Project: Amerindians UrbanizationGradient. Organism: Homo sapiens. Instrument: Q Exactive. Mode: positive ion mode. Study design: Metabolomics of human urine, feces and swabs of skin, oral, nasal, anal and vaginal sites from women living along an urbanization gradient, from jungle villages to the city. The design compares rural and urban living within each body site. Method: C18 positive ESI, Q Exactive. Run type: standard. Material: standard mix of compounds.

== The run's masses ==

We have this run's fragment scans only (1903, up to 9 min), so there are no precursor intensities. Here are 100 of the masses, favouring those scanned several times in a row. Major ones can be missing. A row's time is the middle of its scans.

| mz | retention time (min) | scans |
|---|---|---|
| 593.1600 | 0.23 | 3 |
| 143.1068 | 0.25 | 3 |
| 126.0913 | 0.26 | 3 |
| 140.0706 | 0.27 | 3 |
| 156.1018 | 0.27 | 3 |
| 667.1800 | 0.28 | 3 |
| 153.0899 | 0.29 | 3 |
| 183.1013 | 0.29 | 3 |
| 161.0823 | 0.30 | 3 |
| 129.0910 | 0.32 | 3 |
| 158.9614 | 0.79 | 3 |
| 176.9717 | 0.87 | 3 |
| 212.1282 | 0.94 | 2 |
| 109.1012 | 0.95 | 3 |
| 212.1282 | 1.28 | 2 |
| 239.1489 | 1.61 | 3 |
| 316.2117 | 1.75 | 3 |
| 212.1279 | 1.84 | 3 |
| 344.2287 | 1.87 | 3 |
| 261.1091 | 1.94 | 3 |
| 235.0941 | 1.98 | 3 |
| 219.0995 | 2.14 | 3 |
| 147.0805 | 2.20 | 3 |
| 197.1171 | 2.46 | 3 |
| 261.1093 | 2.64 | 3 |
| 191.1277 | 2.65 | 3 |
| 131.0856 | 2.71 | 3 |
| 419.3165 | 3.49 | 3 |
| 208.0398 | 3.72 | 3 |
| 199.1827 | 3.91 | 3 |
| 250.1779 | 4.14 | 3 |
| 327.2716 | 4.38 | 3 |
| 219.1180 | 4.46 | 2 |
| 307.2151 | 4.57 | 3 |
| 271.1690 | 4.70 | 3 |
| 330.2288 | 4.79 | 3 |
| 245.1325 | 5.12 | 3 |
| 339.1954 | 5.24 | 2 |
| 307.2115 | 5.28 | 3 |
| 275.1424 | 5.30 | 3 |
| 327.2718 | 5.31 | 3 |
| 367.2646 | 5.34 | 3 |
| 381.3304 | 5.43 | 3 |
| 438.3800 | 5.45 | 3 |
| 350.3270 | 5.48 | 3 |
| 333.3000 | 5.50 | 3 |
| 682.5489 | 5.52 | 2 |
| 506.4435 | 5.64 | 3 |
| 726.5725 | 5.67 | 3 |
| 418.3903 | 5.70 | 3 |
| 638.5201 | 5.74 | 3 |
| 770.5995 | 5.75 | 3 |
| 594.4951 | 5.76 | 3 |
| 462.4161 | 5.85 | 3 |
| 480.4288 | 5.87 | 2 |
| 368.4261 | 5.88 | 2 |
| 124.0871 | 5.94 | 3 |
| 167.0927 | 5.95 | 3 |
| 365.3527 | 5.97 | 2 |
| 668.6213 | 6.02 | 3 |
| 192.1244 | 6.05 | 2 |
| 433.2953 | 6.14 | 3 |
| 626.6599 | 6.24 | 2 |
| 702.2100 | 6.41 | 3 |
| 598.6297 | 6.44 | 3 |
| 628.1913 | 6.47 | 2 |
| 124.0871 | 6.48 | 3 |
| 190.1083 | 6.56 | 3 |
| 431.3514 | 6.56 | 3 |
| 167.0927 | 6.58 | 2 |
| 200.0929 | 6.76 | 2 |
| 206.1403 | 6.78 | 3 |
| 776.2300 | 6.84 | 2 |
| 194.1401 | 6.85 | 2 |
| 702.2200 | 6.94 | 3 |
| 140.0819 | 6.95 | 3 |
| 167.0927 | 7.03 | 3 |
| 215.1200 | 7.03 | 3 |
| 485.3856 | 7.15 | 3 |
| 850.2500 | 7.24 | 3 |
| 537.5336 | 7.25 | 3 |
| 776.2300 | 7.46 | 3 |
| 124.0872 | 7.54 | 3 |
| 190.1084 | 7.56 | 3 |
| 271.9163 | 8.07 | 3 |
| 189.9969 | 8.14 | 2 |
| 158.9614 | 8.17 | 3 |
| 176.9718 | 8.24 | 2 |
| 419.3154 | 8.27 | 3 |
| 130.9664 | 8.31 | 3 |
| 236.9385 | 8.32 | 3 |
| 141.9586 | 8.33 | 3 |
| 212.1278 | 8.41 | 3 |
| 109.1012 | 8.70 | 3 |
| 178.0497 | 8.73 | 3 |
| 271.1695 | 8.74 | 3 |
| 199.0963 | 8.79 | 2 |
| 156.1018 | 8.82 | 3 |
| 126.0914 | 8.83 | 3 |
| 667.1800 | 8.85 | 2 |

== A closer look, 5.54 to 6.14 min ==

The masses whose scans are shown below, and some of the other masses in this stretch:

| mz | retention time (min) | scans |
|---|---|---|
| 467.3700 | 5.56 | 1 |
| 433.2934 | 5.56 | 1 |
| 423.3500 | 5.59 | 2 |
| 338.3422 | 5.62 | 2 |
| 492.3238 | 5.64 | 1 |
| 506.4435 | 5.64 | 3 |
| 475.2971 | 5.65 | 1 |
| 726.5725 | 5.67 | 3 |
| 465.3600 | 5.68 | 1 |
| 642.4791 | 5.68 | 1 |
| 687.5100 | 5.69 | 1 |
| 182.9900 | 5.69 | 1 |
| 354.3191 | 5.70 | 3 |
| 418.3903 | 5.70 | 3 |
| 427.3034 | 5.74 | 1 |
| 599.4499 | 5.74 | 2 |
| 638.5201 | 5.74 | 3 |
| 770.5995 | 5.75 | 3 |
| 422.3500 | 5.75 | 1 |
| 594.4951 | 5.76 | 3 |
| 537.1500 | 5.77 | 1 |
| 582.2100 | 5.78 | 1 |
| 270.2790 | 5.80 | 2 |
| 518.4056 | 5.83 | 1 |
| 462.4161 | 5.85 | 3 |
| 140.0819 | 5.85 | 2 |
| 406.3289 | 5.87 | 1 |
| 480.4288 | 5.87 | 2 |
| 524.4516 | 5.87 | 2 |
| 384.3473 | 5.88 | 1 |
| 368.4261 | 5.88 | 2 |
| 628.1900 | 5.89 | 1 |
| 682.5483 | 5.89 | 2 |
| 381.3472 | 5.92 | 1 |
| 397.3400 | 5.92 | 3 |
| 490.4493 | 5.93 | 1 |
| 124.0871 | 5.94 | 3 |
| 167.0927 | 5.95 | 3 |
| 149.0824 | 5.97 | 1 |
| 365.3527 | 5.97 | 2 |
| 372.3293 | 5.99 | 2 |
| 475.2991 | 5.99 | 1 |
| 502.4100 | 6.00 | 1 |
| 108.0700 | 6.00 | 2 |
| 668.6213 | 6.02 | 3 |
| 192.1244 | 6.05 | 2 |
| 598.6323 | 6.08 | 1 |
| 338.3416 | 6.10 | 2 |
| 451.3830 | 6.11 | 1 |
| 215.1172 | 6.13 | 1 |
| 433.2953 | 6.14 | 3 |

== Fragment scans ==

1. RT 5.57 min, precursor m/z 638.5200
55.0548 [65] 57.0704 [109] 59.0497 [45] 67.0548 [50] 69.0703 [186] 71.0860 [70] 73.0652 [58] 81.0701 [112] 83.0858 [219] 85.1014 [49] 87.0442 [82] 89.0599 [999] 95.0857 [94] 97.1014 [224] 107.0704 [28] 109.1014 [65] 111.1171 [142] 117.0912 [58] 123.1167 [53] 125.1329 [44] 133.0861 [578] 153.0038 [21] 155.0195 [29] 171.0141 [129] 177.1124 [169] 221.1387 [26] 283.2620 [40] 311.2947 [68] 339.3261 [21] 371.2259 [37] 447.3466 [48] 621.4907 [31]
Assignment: [M+NH4]+ of C34H68O9; a weak lead is CCCCCCCCC=CCCCCCCCCOCCOCCOCCOCCOCCOCCOCCOCCO or something close to it. Likely class: Organooxygen compounds.
Peak formulas, by exact mass: 311.2947 C20H39O2+; 283.2620 C18H35O2+; 125.1329 C9H17+; 123.1167 C9H15+; 117.0912 C6H13O2+; 111.1171 C8H15+; 109.1014 C8H13+; 97.1014 C7H13+; 95.0857 C7H11+; 87.0442 C4H7O2+; 85.1014 C6H13+; 83.0858 C6H11+; 81.0701 C6H9+; 73.0652 C4H9O+; 71.0860 C5H11+; 69.0703 C5H9+; 67.0548 C5H7+; 59.0497 C3H7O+; 57.0704 C4H9+; 55.0548 C4H7+

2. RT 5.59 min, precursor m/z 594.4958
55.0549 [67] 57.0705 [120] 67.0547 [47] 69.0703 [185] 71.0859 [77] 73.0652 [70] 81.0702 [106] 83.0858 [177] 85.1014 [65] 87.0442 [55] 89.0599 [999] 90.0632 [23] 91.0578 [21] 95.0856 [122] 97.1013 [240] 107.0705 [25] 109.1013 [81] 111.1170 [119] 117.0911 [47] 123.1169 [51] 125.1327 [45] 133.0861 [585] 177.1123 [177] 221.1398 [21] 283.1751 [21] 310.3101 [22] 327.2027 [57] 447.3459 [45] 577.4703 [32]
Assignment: [M+NH4]+ of C32H64O8; a weak lead is CCCCCCCCC=CCCCCCCCCOCCOCCOCCOCCOCCOCCOCCO or something close to it. Likely class: Organooxygen compounds.
Peak formulas, by exact mass: 327.2027 C14H31O8+; 125.1327 C9H17+; 123.1169 C9H15+; 117.0911 C6H13O2+; 111.1170 C8H15+; 109.1013 C8H13+; 97.1013 C7H13+; 95.0856 C7H11+; 87.0442 C4H7O2+; 85.1014 C6H13+; 83.0858 C6H11+; 81.0702 C6H9+; 73.0652 C4H9O+; 71.0859 C5H11+; 69.0703 C5H9+; 67.0547 C5H7+; 57.0705 C4H9+; 55.0549 C4H7+

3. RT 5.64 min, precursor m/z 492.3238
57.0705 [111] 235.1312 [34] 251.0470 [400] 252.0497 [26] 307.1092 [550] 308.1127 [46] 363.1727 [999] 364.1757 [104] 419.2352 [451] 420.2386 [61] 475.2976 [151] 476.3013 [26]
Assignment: Tentatively bis(2,4-ditert-butylphenyl) hydrogen phosphate, CC(C)(C)c1ccc(OP(=O)(O)Oc2ccc(C(C)(C)C)cc2C(C)(C)C)c(C(C)(C)C)c1 (C28H43O4P, [M+NH4]+). Likely class: Organic phosphoric acids and derivatives.
Possible structures for C28H43O4P [M+NH4]+ (probability): bis(2,4-ditert-butylphenyl) hydrogen phosphate, CC(C)(C)c1ccc(OP(=O)(O)Oc2ccc(C(C)(C)C)cc2C(C)(C)C)c(C(C)(C)C)c1 (64%); bis(2,6-ditert-butylphenyl) hydrogen phosphate, CC(C)(C)c1cccc(C(C)(C)C)c1OP(=O)(O)Oc1c(C(C)(C)C)cccc1C(C)(C)C (4%); bis(3,5-ditert-butylphenyl) hydrogen phosphate, CC(C)(C)c1cc(OP(=O)(O)Oc2cc(C(C)(C)C)cc(C(C)(C)C)c2)cc(C(C)(C)C)c1 (3%); not listed (29%)
Peak formulas, by exact mass: 475.2976 C28H44O4P+ (loss of NH3); 419.2352 C24H36O4P+ (loss of C4H11N); 363.1727 C20H28O4P+; 307.1092 C16H20O4P+; 251.0470 C12H12O4P+; 57.0705 C4H9+

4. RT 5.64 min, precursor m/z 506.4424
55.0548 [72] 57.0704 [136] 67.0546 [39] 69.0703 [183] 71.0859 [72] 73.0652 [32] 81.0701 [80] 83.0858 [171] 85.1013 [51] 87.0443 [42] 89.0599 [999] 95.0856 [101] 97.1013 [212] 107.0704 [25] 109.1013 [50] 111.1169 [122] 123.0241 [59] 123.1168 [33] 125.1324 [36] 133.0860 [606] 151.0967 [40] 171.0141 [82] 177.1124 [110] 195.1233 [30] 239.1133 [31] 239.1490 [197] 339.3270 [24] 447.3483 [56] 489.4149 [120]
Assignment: Ion C28H60NO6+, likely [M+NH4]+ of C28H56O6; structure open. Likely class: Organooxygen compounds.
Possible structures for C28H56O6 [M+NH4]+ (probability): CCCCCCCCC=CCCCCCCCCOCCOCCOCCOCCOCCO (49%); not listed (51%)
Peak formulas, by exact mass: 489.4149 C28H57O6+ (loss of NH3); 239.1490 C10H23O6+; 151.0967 C6H15O4+; 111.1169 C8H15+; 109.1013 C8H13+; 97.1013 C7H13+; 95.0856 C7H11+; 87.0443 C4H7O2+; 85.1013 C6H13+; 83.0858 C6H11+; 81.0701 C6H9+; 71.0859 C5H11+; 69.0703 C5H9+; 57.0704 C4H9+; 55.0548 C4H7+

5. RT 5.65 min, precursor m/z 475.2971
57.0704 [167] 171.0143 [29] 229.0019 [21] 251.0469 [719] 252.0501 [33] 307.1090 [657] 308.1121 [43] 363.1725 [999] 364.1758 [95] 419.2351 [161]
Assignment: Comes out with scan 3, and the two masses fit one molecule, C28H43O4P, as [M+NH4]+ there and [M+H]+ here. That would make the ion C28H44O4P+.
Peak formulas, by exact mass: 419.2351 C24H36O4P+ (loss of C4H8); 363.1725 C20H28O4P+; 307.1090 C16H20O4P+; 251.0469 C12H12O4P+; 57.0704 C4H9+

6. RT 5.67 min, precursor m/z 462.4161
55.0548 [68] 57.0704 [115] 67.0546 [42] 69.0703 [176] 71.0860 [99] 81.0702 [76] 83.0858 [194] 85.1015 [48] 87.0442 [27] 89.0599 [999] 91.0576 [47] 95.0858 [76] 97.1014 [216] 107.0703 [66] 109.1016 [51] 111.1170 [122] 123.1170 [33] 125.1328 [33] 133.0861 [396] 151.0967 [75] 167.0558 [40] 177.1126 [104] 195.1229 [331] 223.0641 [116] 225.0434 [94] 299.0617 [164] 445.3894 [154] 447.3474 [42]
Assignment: [M+NH4]+ of C26H52O5; a weak lead is 2-[2-[2-(2-octadec-9-enoxyethoxy)ethoxy]ethoxy]ethanol, CCCCCCCCC=CCCCCCCCCOCCOCCOCCOCCO or something close to it. Likely class: Organooxygen compounds.
Peak formulas, by exact mass: 445.3894 C26H53O5+ (loss of NH3); 195.1229 C8H19O5+; 151.0967 C6H15O4+; 111.1170 C8H15+; 109.1016 C8H13+; 107.0703 C4H11O3+; 97.1014 C7H13+; 95.0858 C7H11+; 85.1015 C6H13+; 83.0858 C6H11+; 81.0702 C6H9+; 71.0860 C5H11+; 69.0703 C5H9+; 67.0546 C5H7+; 57.0704 C4H9+; 55.0548 C4H7+

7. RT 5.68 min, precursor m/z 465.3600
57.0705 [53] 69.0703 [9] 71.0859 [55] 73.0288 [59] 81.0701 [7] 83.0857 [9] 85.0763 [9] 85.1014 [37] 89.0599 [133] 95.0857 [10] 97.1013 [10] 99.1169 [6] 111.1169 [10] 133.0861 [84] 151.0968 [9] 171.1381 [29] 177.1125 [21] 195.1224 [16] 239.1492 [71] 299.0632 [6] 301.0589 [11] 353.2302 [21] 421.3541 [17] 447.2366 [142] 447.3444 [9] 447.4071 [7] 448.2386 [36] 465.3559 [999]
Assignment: Fragments with one fitting formula: 111.1169 C8H15+, 97.1013 C7H13+, 95.0857 C7H11+, 89.0599 C4H9O2+, 85.1014 C6H13+, 85.0763 C4H9N2+, 83.0857 C6H11+, 73.0288 C3H5O2+, 71.0859 C5H11+, 69.0703 C5H9+, 57.0705 C4H9+. Formula: undetermined. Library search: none.

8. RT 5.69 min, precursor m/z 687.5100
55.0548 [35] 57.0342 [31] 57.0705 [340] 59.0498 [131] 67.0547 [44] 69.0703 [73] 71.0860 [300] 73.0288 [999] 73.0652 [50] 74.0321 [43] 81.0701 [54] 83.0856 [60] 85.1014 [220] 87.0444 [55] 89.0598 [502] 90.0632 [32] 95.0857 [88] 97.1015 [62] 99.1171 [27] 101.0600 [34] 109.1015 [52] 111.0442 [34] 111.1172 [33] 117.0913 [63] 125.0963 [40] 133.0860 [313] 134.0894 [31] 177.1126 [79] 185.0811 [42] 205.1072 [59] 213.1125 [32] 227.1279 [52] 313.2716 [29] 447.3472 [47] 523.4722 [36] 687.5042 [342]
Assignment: Ion formula probably C34H72NO12+. The selected precursor is its M+1 isotope peak.

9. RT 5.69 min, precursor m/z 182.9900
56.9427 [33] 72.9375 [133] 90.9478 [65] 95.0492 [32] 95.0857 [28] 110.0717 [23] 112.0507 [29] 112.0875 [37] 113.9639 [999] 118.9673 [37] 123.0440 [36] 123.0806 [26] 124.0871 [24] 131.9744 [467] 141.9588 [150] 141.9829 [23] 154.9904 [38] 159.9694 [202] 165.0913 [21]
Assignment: Likely inorganic or metal-containing ion.

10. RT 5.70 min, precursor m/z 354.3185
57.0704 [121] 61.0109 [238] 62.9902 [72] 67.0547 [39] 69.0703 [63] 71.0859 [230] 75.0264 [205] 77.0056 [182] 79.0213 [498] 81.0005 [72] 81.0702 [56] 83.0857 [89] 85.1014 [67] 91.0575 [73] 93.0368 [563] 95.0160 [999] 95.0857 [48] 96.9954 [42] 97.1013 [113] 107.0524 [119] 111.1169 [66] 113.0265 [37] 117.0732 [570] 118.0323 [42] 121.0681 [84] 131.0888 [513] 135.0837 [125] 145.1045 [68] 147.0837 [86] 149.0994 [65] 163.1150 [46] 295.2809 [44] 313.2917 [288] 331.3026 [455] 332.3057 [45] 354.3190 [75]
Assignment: Fragments with one fitting formula: 111.1169 C8H15+, 97.1013 C7H13+, 85.1014 C6H13+, 83.0857 C6H11+, 81.0702 C6H9+, 71.0859 C5H11+, 69.0703 C5H9+, 57.0704 C4H9+. Formula: undetermined. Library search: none.

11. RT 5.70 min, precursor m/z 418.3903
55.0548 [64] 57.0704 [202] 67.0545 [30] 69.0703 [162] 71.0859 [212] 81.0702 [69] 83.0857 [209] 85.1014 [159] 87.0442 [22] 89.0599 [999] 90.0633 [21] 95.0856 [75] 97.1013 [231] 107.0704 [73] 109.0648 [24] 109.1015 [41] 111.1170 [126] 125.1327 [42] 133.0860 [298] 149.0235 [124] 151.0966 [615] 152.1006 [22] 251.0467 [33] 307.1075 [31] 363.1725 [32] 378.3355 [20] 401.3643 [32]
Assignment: Ion C24H52NO4+, likely [M+NH4]+ of C24H48O4; structure open. Likely class: Organooxygen compounds.
Possible structures for C24H48O4 [M+NH4]+ (probability): 2-[2-[2-[(Z)-octadec-9-enoxy]ethoxy]ethoxy]ethanol, CCCCCCCCC=CCCCCCCCCOCCOCCOCCO (44%); not listed (56%)
Peak formulas, by exact mass: 151.0966 C6H15O4+; 125.1327 C9H17+; 111.1170 C8H15+; 109.1015 C8H13+; 107.0704 C4H11O3+; 97.1013 C7H13+; 95.0856 C7H11+; 85.1014 C6H13+; 83.0857 C6H11+; 81.0702 C6H9+; 71.0859 C5H11+; 69.0703 C5H9+; 57.0704 C4H9+; 55.0548 C4H7+

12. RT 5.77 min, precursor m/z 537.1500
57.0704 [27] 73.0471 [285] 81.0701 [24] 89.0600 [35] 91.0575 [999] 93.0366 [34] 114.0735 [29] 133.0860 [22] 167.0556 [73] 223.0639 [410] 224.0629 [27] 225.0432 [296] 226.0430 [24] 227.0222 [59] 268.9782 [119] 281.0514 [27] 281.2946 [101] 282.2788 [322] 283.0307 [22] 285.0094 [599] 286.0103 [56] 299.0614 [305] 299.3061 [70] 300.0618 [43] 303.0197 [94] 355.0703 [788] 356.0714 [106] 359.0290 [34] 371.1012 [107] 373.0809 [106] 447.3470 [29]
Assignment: Likely siloxane background ion.

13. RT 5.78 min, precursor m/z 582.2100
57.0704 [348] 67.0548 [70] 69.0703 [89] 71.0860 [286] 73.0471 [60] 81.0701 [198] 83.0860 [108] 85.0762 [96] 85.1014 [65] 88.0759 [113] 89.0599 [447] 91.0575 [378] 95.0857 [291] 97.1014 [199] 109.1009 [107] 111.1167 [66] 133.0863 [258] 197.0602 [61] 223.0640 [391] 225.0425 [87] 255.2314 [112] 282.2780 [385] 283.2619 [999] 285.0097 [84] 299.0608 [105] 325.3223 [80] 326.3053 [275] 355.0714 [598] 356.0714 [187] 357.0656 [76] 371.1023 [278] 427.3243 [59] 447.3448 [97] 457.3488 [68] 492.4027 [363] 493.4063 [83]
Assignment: Fragments with one fitting formula: 133.0863 C6H13O3+, 111.1167 C8H15+, 109.1009 C8H13+, 97.1014 C7H13+, 95.0857 C7H11+, 89.0599 C4H9O2+, 88.0759 C4H10NO+, 85.1014 C6H13+, 85.0762 C4H9N2+, 83.0860 C6H11+, 81.0701 C6H9+, 71.0860 C5H11+, 69.0703 C5H9+, 67.0548 C5H7+, 57.0704 C4H9+. Formula: undetermined. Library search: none.

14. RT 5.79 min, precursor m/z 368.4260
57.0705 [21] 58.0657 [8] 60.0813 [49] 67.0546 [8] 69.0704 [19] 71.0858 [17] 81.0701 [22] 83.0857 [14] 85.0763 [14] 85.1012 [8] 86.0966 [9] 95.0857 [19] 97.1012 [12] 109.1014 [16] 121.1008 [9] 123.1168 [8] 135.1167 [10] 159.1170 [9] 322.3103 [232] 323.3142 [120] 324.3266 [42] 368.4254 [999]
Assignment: Ion formula probably C25H54N+. The call may need more than this one scan.

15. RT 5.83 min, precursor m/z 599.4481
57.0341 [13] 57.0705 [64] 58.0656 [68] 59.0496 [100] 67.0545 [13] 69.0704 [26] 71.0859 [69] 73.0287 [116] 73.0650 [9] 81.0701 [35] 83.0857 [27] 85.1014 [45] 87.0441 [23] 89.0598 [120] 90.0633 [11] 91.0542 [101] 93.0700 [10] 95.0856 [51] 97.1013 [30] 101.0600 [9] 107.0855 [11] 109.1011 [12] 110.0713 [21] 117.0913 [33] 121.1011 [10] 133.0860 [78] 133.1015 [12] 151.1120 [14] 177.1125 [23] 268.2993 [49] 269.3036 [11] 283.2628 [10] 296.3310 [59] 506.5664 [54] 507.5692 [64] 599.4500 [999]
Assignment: This mass peaks at the same time as that of scan 2, and together they fit one molecule, C32H64O8, as [M+NH4]+ there and [M+Na]+ here. [M+Na]+ of C32H64O8; a weak lead is CCCCCCCCC=CCCCCCCCCOCCOCCOCCOCCOCCOCCOCCO or something close to it. Likely class: Organooxygen compounds. Another ion of the same compound would help confirm this.
Peak formulas, by exact mass: 599.4500 precursor; 283.2628 C18H35O2+; 151.1120 C10H15O+; 133.1015 C10H13+; 121.1011 C9H13+; 117.0913 C6H13O2+; 109.1011 C8H13+; 107.0855 C8H11+; 101.0600 C5H9O2+; 97.1013 C7H13+; 95.0856 C7H11+; 93.0700 C7H9+; 91.0542 C7H7+; 87.0441 C4H7O2+; 85.1014 C6H13+; 83.0857 C6H11+; 81.0701 C6H9+; 73.0650 C4H9O+; 73.0287 C3H5O2+; 71.0859 C5H11+; 69.0704 C5H9+; 67.0545 C5H7+; 59.0496 C3H7O+; 57.0705 C4H9+; 57.0341 C3H5O+

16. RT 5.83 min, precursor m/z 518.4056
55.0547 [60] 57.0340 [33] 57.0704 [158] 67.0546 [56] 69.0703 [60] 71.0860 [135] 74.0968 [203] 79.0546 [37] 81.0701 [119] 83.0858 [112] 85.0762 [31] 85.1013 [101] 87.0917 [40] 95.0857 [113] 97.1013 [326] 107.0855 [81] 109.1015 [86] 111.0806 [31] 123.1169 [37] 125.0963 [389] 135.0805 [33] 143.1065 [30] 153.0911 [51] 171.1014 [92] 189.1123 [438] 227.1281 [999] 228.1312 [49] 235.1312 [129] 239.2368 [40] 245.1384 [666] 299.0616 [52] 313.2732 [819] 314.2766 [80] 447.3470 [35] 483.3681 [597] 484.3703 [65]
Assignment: The ion is C28H56NO7+. Likely class: Glycerolipids.
Peak formulas, by exact mass: 483.3681 C28H51O6+ (loss of H2O + NH3); 313.2732 C19H37O3+; 245.1384 C12H21O5+; 227.1281 C12H19O4+; 189.1123 C9H17O4+; 171.1014 C9H15O3+; 153.0911 C9H13O2+; 125.0963 C8H13O+; 109.1015 C8H13+; 107.0855 C8H11+; 97.1013 C7H13+; 95.0857 C7H11+; 85.1013 C6H13+; 83.0858 C6H11+; 81.0701 C6H9+; 71.0860 C5H11+; 69.0703 C5H9+; 67.0546 C5H7+; 57.0704 C4H9+; 55.0547 C4H7+

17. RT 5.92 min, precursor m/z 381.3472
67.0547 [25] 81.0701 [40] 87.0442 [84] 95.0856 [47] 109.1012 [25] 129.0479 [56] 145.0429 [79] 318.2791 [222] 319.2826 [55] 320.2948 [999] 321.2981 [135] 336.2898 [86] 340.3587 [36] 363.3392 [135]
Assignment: The ion is C23H45N2O2+.
Peak formulas, by exact mass: 363.3392 C23H43N2O+ (loss of H2O); 336.2898 C21H38NO2+ (loss of C2H7N); 320.2948 C21H38NO+ (loss of C2H7NO); 318.2791 C21H36NO+; 95.0856 C7H11+; 87.0442 C4H7O2+

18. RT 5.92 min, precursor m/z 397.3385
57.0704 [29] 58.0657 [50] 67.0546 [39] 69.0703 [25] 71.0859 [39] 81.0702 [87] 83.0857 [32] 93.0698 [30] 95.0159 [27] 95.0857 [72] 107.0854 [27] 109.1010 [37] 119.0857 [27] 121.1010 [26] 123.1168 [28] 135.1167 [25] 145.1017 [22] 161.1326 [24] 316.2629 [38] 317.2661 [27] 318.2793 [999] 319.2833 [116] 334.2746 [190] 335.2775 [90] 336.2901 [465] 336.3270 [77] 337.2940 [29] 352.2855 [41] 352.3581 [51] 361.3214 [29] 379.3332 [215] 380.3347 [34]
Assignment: Fragments with one fitting formula: 95.0857 C7H11+, 81.0702 C6H9+, 58.0657 C3H8N+. Formula: undetermined. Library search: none.

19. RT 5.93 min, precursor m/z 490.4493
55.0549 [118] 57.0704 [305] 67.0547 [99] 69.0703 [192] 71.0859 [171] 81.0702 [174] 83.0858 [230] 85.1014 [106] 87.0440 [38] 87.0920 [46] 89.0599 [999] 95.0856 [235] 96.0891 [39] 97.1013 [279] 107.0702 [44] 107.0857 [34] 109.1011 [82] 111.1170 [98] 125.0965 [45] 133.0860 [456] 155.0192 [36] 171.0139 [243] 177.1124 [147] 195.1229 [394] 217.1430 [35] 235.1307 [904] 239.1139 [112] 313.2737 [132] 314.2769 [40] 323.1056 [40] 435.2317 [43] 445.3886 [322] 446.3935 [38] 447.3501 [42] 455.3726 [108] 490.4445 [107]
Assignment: Fragments with one fitting formula: 111.1170 C8H15+, 109.1011 C8H13+, 97.1013 C7H13+, 95.0856 C7H11+, 89.0599 C4H9O2+, 85.1014 C6H13+, 83.0858 C6H11+, 81.0702 C6H9+, 71.0859 C5H11+, 69.0703 C5H9+, 67.0547 C5H7+, 57.0704 C4H9+, 55.0549 C4H7+. Formula: undetermined. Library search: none.

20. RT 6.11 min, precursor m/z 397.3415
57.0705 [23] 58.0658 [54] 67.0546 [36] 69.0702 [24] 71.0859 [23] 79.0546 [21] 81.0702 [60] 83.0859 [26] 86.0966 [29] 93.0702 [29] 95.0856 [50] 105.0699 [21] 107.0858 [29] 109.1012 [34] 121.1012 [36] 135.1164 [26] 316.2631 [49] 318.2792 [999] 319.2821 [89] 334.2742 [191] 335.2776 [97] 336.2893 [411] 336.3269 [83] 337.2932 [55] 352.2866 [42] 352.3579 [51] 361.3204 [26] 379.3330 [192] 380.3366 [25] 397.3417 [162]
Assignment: Formula C23H44N2O3 ([M+H]+), rings plus double bonds: 3. No structure assigned.
Peak formulas, by exact mass: 397.3417 precursor; 379.3330 C23H43N2O2+ (loss of H2O); 352.2866 C21H38NO3+ (loss of C2H7N); 336.3269 C22H42NO+ (loss of CH3NO2); 336.2893 C21H38NO2+ (loss of C2H7NO); 334.2742 C21H36NO2+; 318.2792 C21H36NO+; 316.2631 C21H34NO+; 95.0856 C7H11+; 81.0702 C6H9+; 58.0658 C3H8N+

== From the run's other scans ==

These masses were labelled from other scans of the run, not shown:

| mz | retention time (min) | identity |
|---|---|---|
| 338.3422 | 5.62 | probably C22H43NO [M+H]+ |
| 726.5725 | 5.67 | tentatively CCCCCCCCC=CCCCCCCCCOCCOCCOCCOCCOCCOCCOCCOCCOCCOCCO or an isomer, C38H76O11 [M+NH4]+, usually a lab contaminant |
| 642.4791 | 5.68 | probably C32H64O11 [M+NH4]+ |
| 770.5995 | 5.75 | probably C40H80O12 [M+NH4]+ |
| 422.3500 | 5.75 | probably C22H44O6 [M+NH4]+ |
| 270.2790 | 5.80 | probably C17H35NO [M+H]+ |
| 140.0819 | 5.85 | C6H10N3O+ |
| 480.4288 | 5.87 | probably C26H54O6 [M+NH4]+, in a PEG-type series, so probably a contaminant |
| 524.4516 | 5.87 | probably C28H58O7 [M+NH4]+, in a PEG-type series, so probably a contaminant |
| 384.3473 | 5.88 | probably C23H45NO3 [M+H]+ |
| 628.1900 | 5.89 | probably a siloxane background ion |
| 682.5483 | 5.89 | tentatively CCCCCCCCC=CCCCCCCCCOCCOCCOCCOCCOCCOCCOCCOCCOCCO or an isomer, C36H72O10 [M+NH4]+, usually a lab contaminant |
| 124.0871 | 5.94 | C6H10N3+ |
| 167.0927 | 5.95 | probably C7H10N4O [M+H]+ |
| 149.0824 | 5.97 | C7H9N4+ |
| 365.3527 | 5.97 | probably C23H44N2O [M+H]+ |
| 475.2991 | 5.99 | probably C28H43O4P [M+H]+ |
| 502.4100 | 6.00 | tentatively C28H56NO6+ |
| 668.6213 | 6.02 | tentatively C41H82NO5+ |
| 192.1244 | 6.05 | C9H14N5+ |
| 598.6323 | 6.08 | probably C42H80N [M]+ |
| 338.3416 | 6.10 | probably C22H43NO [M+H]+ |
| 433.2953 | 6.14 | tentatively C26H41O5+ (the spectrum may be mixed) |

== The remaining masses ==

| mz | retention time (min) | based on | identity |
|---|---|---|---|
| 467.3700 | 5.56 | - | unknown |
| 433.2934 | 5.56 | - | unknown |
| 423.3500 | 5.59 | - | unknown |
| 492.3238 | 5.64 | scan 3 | tentatively bis(2,4-ditert-butylphenyl) hydrogen phosphate, C28H43O4P [M+NH4]+, usually a lab contaminant |
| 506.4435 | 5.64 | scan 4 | probably C28H56O6 [M+NH4]+ |
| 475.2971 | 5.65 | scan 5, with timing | probably [M+H]+ of the molecule that gives 492.3238 (C28H43O4P), usually a lab contaminant |
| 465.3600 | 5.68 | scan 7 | unknown |
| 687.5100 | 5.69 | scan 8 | perhaps an isotope peak of C34H72NO12+ |
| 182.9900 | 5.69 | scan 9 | probably an inorganic or metal-containing ion |
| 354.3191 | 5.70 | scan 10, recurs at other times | unknown (perhaps background, or a peak's tail) |
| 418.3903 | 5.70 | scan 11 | probably C24H48O4 [M+NH4]+ |
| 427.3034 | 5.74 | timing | probably [M+Na]+ of the molecule that gives 422.3500 (C22H44O6) |
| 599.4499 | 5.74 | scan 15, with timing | probably [M+Na]+ of the molecule that gives 594.4951 (tentatively CCCCCCCCC=CCCCCCCCCOCCOCCOCCOCCOCCOCCOCCO or an isomer), usually a lab contaminant |
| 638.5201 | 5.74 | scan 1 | tentatively CCCCCCCCC=CCCCCCCCCOCCOCCOCCOCCOCCOCCOCCOCCO or an isomer, C34H68O9 [M+NH4]+, usually a lab contaminant |
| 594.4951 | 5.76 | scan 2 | tentatively CCCCCCCCC=CCCCCCCCCOCCOCCOCCOCCOCCOCCOCCO or an isomer, C32H64O8 [M+NH4]+, usually a lab contaminant |
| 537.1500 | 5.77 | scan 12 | probably a siloxane background ion |
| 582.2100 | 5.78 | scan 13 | unknown |
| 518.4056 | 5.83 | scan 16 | C28H56NO7+ |
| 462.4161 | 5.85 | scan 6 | tentatively 2-[2-[2-(2-octadec-9-enoxyethoxy)ethoxy]ethoxy]ethanol or an isomer, C26H52O5 [M+NH4]+, usually a lab contaminant |
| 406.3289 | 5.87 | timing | probably [M+Na]+ of the molecule that gives 384.3473 (C23H45NO3) |
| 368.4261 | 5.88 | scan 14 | tentatively C25H54N+ |
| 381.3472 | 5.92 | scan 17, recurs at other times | C23H45N2O2+ (perhaps background, or a peak's tail) |
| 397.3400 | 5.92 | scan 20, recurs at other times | probably C23H44N2O3 [M+H]+ (perhaps background, or a peak's tail) |
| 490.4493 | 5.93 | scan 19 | unknown |
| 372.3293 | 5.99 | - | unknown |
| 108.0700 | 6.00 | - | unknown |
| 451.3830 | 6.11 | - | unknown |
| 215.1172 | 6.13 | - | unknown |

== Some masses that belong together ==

- At 5.64 min, 2 masses probably come from one molecule, tentatively bis(2,4-ditert-butylphenyl) hydrogen phosphate (C28H43O4P), usually a lab contaminant: 492.3238 [M+NH4]+ and 475.2971 [M+H]+.
- At 5.75 min, 2 masses probably come from one molecule, C22H44O6: 422.3500 [M+NH4]+ and 427.3034 [M+Na]+.
- At 5.76 min, 2 masses probably come from one molecule, tentatively CCCCCCCCC=CCCCCCCCCOCCOCCOCCOCCOCCOCCOCCO or an isomer (C32H64O8), usually a lab contaminant: 594.4951 [M+NH4]+ and 599.4499 [M+Na]+.
- At 5.88 min, 2 masses probably come from one molecule, C23H45NO3: 384.3473 [M+H]+ and 406.3289 [M+Na]+.